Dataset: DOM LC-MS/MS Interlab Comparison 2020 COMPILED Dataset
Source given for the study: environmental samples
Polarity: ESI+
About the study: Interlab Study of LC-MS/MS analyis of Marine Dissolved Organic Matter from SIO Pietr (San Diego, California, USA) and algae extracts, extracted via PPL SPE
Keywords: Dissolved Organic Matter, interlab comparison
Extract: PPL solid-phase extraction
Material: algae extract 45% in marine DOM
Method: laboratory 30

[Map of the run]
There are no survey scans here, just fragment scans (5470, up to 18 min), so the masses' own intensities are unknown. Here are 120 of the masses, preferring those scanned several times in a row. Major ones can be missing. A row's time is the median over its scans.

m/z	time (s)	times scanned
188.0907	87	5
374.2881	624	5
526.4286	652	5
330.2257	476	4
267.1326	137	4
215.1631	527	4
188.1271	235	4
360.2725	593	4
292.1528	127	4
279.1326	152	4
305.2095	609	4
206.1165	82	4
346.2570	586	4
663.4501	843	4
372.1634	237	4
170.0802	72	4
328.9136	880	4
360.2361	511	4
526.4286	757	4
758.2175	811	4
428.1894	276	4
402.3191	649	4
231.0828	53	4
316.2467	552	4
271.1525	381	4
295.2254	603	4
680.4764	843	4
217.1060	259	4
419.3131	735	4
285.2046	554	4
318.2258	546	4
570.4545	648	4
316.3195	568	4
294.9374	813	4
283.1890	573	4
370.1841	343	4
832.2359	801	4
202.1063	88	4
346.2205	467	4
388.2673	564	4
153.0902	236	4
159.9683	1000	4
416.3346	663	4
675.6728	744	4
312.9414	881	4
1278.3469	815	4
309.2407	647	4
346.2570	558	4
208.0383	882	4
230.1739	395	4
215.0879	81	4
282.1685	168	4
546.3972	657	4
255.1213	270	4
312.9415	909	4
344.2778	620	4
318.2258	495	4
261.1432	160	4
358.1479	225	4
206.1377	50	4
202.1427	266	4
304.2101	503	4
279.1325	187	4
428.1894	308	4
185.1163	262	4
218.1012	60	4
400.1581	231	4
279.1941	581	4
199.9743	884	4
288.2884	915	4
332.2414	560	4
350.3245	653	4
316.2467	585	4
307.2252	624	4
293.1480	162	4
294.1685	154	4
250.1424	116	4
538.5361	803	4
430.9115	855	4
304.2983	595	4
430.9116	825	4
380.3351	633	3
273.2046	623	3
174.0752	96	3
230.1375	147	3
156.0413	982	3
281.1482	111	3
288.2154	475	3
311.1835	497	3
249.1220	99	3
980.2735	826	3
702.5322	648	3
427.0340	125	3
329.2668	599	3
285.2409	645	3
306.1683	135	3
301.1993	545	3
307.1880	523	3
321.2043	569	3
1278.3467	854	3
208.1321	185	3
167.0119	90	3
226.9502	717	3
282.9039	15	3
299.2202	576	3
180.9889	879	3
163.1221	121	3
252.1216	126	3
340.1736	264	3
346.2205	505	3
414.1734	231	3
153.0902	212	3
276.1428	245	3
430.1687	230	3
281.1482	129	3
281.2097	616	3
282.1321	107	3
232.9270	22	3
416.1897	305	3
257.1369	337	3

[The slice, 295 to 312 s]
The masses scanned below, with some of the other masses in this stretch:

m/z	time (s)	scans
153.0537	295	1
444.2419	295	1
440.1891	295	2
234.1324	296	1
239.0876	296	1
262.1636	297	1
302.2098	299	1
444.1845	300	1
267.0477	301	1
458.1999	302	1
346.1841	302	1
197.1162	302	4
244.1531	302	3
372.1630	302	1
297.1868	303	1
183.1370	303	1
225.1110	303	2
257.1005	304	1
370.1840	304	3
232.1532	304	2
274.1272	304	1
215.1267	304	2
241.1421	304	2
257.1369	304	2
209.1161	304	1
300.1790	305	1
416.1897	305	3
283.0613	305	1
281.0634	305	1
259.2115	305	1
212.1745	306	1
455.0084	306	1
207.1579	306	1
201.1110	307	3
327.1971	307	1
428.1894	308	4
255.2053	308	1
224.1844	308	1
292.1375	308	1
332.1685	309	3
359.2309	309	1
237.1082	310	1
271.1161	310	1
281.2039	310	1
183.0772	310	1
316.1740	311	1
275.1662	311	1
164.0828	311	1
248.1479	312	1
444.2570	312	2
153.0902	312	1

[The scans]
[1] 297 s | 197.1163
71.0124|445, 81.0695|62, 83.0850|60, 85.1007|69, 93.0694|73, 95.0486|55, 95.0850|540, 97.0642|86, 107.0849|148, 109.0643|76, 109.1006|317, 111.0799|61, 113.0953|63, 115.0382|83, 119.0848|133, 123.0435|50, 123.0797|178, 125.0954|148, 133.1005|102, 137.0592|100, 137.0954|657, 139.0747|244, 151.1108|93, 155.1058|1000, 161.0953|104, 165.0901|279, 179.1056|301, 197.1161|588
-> Ion formula C11H17O3+; adduct and structure open. (p = 1.00)

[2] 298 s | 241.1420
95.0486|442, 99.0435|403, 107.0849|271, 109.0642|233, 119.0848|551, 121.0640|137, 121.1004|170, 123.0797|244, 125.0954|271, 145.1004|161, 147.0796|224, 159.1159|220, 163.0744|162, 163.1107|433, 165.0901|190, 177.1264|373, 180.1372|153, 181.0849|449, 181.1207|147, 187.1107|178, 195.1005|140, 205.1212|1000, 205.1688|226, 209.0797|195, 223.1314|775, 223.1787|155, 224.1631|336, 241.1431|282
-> Peaks explained: 223.1314 C13H19O3+, 205.1212 C13H17O2+, 119.0848 C9H11+. Ion formula C13H21O4+; adduct and structure open. (p = 1.00)

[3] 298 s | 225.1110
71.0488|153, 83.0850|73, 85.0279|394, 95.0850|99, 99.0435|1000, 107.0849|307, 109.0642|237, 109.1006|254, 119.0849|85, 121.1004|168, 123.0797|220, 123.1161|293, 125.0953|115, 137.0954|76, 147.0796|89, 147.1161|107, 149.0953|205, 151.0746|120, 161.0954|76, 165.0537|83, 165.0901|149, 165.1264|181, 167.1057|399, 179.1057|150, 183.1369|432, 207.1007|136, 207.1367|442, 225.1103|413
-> Ion formula C12H17O4+; adduct and structure open. (p = 0.99)

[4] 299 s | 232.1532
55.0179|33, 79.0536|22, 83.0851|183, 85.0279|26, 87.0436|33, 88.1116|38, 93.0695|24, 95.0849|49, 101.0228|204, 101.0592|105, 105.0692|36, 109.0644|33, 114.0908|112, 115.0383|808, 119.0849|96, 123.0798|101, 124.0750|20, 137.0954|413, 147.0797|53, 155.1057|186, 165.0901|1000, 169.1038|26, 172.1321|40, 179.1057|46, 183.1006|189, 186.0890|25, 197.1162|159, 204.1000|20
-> Ion formula C11H22NO4+; adduct and structure open. (p = 1.00)

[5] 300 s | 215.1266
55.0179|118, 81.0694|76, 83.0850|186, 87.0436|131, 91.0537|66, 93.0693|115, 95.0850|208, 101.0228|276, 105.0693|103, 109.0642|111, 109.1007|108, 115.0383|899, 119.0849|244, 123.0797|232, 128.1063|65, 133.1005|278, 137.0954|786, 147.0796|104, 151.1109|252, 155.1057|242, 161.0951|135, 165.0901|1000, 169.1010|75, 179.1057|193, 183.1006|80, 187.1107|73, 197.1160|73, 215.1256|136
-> Ion formula C11H19O4+; adduct and structure open. (p = 1.00)

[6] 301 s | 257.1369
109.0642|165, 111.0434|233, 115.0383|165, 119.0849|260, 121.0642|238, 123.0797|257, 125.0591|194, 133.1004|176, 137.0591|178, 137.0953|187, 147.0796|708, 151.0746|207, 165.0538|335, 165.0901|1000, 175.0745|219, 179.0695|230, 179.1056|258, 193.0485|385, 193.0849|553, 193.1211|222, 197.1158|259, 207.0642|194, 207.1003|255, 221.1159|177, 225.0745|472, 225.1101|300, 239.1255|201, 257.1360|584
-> Ion formula C13H21O5+; adduct and structure open. (p = 1.00)

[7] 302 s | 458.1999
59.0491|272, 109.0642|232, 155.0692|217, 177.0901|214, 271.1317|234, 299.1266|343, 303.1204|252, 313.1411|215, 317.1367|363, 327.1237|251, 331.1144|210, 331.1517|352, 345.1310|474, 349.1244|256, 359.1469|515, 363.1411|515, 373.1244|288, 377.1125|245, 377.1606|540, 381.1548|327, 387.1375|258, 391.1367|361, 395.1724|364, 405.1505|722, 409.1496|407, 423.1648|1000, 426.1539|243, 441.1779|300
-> Ion C21H32NO10+, likely [M+NH4]+ of C21H28O10; structure open.

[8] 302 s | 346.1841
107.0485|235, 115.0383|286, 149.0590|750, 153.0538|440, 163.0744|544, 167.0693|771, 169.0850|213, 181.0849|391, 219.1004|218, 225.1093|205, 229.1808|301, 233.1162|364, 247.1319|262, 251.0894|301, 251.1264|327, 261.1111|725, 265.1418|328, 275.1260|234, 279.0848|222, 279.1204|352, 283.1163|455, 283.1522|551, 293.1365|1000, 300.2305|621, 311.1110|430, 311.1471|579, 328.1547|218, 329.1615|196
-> Ion C16H28NO7+, likely [M+NH4]+ of C16H24O7; structure open. (p = 0.98)

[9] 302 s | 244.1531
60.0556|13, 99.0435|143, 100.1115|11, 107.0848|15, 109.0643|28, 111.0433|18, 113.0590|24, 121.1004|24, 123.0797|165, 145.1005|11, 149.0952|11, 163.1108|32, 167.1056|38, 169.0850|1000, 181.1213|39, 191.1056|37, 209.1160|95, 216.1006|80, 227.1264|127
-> Assigned ions: 169.0850 C9H13O3+, 123.0797 C8H11O+, 99.0435 C5H7O2+. Ion formula C12H22NO4+; adduct and structure open. (p = 1.00)

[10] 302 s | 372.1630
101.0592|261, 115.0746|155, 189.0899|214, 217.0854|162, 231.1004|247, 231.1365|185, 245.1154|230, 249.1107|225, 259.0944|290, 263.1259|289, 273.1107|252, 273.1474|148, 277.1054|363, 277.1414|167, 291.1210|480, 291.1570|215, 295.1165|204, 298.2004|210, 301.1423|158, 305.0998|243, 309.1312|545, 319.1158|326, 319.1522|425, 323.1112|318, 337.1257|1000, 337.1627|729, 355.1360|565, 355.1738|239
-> Ion C17H26NO8+, likely [M+NH4]+ of C17H22O8; structure open. (p = 0.96)

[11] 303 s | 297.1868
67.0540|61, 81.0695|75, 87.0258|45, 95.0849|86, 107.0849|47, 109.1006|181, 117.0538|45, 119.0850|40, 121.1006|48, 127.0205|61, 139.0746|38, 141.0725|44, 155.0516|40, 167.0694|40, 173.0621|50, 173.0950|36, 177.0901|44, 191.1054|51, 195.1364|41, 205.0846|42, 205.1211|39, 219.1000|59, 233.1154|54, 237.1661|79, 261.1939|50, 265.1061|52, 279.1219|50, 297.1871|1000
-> Ranked ion formulas (unconfirmed): C17H29O2S+, score 0.23. Losses from the precursor: C2H4O2 to 237.1661. Small ions: 121.1006 C9H13+, 109.1006 C8H13+, 95.0849 C7H11+, 81.0695 C6H9+, 67.0540 C5H7+.

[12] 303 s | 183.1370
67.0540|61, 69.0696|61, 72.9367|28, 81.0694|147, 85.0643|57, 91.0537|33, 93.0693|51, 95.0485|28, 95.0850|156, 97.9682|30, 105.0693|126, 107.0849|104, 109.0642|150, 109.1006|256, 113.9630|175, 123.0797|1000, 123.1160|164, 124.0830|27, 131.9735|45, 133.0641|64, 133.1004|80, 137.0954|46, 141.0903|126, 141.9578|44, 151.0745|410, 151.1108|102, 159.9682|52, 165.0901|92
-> Ion C11H19O2+, likely [M+H]+ of C11H18O2; structure open. (p = 0.78)

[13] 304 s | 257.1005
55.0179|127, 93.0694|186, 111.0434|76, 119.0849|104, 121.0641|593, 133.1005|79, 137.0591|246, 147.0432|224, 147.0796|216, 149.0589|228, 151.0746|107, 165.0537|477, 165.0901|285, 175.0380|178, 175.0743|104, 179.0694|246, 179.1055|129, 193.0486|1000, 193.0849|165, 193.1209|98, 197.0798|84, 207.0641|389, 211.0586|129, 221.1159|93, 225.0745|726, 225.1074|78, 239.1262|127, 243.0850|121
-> Assigned ions: 225.0745 C11H13O5+, 207.0641 C11H11O4+, 193.0486 C10H9O4+, 165.0901 C10H13O2+, 165.0537 C9H9O3+, 121.0641 C8H9O+. Ion C12H17O6+, likely [M+H]+ of C12H16O6; structure open. (p = 0.98)

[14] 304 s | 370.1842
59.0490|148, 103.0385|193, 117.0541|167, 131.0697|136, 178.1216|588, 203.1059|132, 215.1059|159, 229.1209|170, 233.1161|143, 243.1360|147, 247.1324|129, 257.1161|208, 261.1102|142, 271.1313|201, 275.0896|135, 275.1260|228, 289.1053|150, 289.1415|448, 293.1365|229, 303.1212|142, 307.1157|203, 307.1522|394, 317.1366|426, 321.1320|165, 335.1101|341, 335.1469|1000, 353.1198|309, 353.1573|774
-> Ion formula C18H28NO7+; adduct and structure open. (p = 1.00)

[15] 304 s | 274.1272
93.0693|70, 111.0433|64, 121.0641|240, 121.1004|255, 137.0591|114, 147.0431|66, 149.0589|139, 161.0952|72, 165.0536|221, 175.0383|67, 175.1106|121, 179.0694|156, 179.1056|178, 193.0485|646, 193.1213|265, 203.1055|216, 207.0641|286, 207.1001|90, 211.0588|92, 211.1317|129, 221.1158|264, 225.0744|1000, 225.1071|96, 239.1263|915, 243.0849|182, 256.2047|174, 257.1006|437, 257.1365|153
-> Comes out with scan 13, and the two masses fit one molecule, C12H16O6, as [M+H]+ there and [M+NH4]+ here. The ion is then C12H20NO6+.

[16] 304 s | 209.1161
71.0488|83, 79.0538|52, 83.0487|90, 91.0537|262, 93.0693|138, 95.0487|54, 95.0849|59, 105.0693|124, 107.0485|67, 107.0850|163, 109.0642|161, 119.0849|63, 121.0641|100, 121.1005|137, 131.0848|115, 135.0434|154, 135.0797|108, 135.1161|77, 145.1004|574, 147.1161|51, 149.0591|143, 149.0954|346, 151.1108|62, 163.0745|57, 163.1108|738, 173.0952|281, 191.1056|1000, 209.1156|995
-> Ion formula C12H17O3+; adduct and structure open. (p = 1.00)

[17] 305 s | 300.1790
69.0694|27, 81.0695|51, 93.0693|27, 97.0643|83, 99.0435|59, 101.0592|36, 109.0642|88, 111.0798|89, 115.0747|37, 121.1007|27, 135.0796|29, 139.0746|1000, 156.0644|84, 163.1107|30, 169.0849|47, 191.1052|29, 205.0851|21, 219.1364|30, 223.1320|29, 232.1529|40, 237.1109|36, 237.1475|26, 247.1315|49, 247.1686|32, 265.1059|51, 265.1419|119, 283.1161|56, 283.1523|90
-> Ion C15H26NO5+, likely [M+NH4]+ of C15H22O5; structure open. (p = 0.97)

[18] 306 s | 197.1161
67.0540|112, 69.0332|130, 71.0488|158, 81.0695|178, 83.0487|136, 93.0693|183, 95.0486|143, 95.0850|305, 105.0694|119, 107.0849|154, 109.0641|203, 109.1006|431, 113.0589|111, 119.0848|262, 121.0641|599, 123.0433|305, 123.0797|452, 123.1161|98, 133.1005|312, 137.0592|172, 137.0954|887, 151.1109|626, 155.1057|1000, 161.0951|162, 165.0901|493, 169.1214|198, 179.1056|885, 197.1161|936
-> Ion formula C11H17O3+; adduct and structure open. (p = 1.00)

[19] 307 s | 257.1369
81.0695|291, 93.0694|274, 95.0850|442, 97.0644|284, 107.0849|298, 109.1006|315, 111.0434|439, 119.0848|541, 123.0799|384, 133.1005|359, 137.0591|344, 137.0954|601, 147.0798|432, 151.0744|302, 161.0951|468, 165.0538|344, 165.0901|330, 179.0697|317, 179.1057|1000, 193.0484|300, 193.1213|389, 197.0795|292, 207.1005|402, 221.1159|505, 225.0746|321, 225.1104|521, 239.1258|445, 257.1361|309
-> Ion formula C13H21O5+; adduct and structure open. (p = 1.00)

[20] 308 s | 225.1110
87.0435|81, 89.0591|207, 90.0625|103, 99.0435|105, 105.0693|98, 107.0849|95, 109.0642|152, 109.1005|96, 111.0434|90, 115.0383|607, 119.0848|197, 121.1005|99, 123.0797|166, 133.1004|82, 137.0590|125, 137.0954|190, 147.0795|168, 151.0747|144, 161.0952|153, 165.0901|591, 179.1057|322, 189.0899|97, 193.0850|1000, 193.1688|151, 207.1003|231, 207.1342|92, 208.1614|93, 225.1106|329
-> Assigned product ions: 207.1003 C12H15O3+, 193.0850 C11H13O3+, 179.1057 C11H15O2+, 165.0901 C10H13O2+, 115.0383 C5H7O3+, 89.0591 C4H9O2+. Ion formula C12H17O4+; adduct and structure open. (p = 1.00)

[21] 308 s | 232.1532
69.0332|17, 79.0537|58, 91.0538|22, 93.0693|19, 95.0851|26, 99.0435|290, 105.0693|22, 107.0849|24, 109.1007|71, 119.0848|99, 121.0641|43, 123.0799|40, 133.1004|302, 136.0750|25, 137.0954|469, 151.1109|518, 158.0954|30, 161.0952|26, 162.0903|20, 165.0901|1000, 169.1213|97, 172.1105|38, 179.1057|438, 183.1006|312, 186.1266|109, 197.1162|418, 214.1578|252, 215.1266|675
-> Assigned ions: 215.1266 C11H19O4+, 165.0901 C10H13O2+, 151.1109 C10H15O+, 137.0954 C9H13O+. Ion formula C11H22NO4+; adduct and structure open. (p = 1.00)

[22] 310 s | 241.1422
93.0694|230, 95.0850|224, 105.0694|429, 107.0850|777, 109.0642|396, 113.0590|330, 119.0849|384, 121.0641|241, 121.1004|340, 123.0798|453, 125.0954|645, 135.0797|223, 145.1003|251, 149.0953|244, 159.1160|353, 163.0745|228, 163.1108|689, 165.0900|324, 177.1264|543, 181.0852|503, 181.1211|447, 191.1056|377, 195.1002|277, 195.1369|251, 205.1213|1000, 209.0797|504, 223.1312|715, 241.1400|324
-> Ion C13H21O4+, likely [M+H]+ of C13H20O4; structure open. (p = 0.84)

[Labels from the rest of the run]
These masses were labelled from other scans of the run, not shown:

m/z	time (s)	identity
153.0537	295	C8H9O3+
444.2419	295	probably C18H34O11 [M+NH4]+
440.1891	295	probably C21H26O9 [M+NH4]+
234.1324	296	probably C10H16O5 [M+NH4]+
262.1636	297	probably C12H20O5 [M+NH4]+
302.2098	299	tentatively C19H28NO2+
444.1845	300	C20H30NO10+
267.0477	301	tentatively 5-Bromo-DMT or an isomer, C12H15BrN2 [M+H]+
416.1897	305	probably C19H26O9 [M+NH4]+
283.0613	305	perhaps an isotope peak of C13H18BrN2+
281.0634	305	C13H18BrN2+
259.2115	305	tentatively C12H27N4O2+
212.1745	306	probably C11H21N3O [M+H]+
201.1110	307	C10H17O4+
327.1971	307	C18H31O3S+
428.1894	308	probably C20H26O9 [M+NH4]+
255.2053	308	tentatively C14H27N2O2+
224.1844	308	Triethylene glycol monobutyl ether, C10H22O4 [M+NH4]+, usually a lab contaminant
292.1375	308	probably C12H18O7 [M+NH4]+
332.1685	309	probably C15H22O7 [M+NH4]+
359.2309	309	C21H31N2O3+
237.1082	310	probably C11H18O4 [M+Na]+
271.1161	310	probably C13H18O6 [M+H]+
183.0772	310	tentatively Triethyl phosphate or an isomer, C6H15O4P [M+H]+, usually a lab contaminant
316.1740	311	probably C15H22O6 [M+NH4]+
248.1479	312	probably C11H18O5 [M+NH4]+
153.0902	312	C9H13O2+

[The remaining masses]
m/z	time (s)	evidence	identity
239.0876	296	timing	probably [M+Na]+ of the molecule that gives 234.1324 (C10H16O5)
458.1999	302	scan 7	probably C21H28O10 [M+NH4]+
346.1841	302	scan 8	probably C16H24O7 [M+NH4]+
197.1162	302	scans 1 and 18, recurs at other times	C11H17O3+ (perhaps background, or a peak's tail)
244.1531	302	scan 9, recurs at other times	C12H22NO4+ (perhaps background, or a peak's tail)
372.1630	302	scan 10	probably C17H22O8 [M+NH4]+
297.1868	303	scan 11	no label
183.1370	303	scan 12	probably C11H18O2 [M+H]+
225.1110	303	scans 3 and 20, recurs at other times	C12H17O4+ (perhaps background, or a peak's tail)
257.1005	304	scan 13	probably C12H16O6 [M+H]+
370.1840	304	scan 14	C18H28NO7+
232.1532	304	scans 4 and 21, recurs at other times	C11H22NO4+ (perhaps background, or a peak's tail)
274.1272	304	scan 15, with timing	probably [M+NH4]+ of the molecule that gives 257.1005 (C12H16O6)
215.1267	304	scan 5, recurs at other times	C11H19O4+ (perhaps background, or a peak's tail)
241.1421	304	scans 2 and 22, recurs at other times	probably C13H20O4 [M+H]+ (perhaps background, or a peak's tail)
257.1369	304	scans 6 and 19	C13H21O5+
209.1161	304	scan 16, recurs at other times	C12H17O3+ (perhaps background, or a peak's tail)
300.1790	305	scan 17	probably C15H22O5 [M+NH4]+
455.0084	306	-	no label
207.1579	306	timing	probably [M+H]+ of the molecule that gives 224.1844 (Triethylene glycol monobutyl ether), usually a lab contaminant
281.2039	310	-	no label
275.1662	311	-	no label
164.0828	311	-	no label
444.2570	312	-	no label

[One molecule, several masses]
- At 296 s, 2 masses probably come from one molecule, C10H16O5: 234.1324 [M+NH4]+ and 239.0876 [M+Na]+.
- At 304 s, 2 masses probably come from one molecule, C12H16O6: 257.1005 [M+H]+ and 274.1272 [M+NH4]+.
- At 308 s, 2 masses probably come from one molecule, Triethylene glycol monobutyl ether (C10H22O4), usually a lab contaminant: 224.1844 [M+NH4]+ and 207.1579 [M+H]+.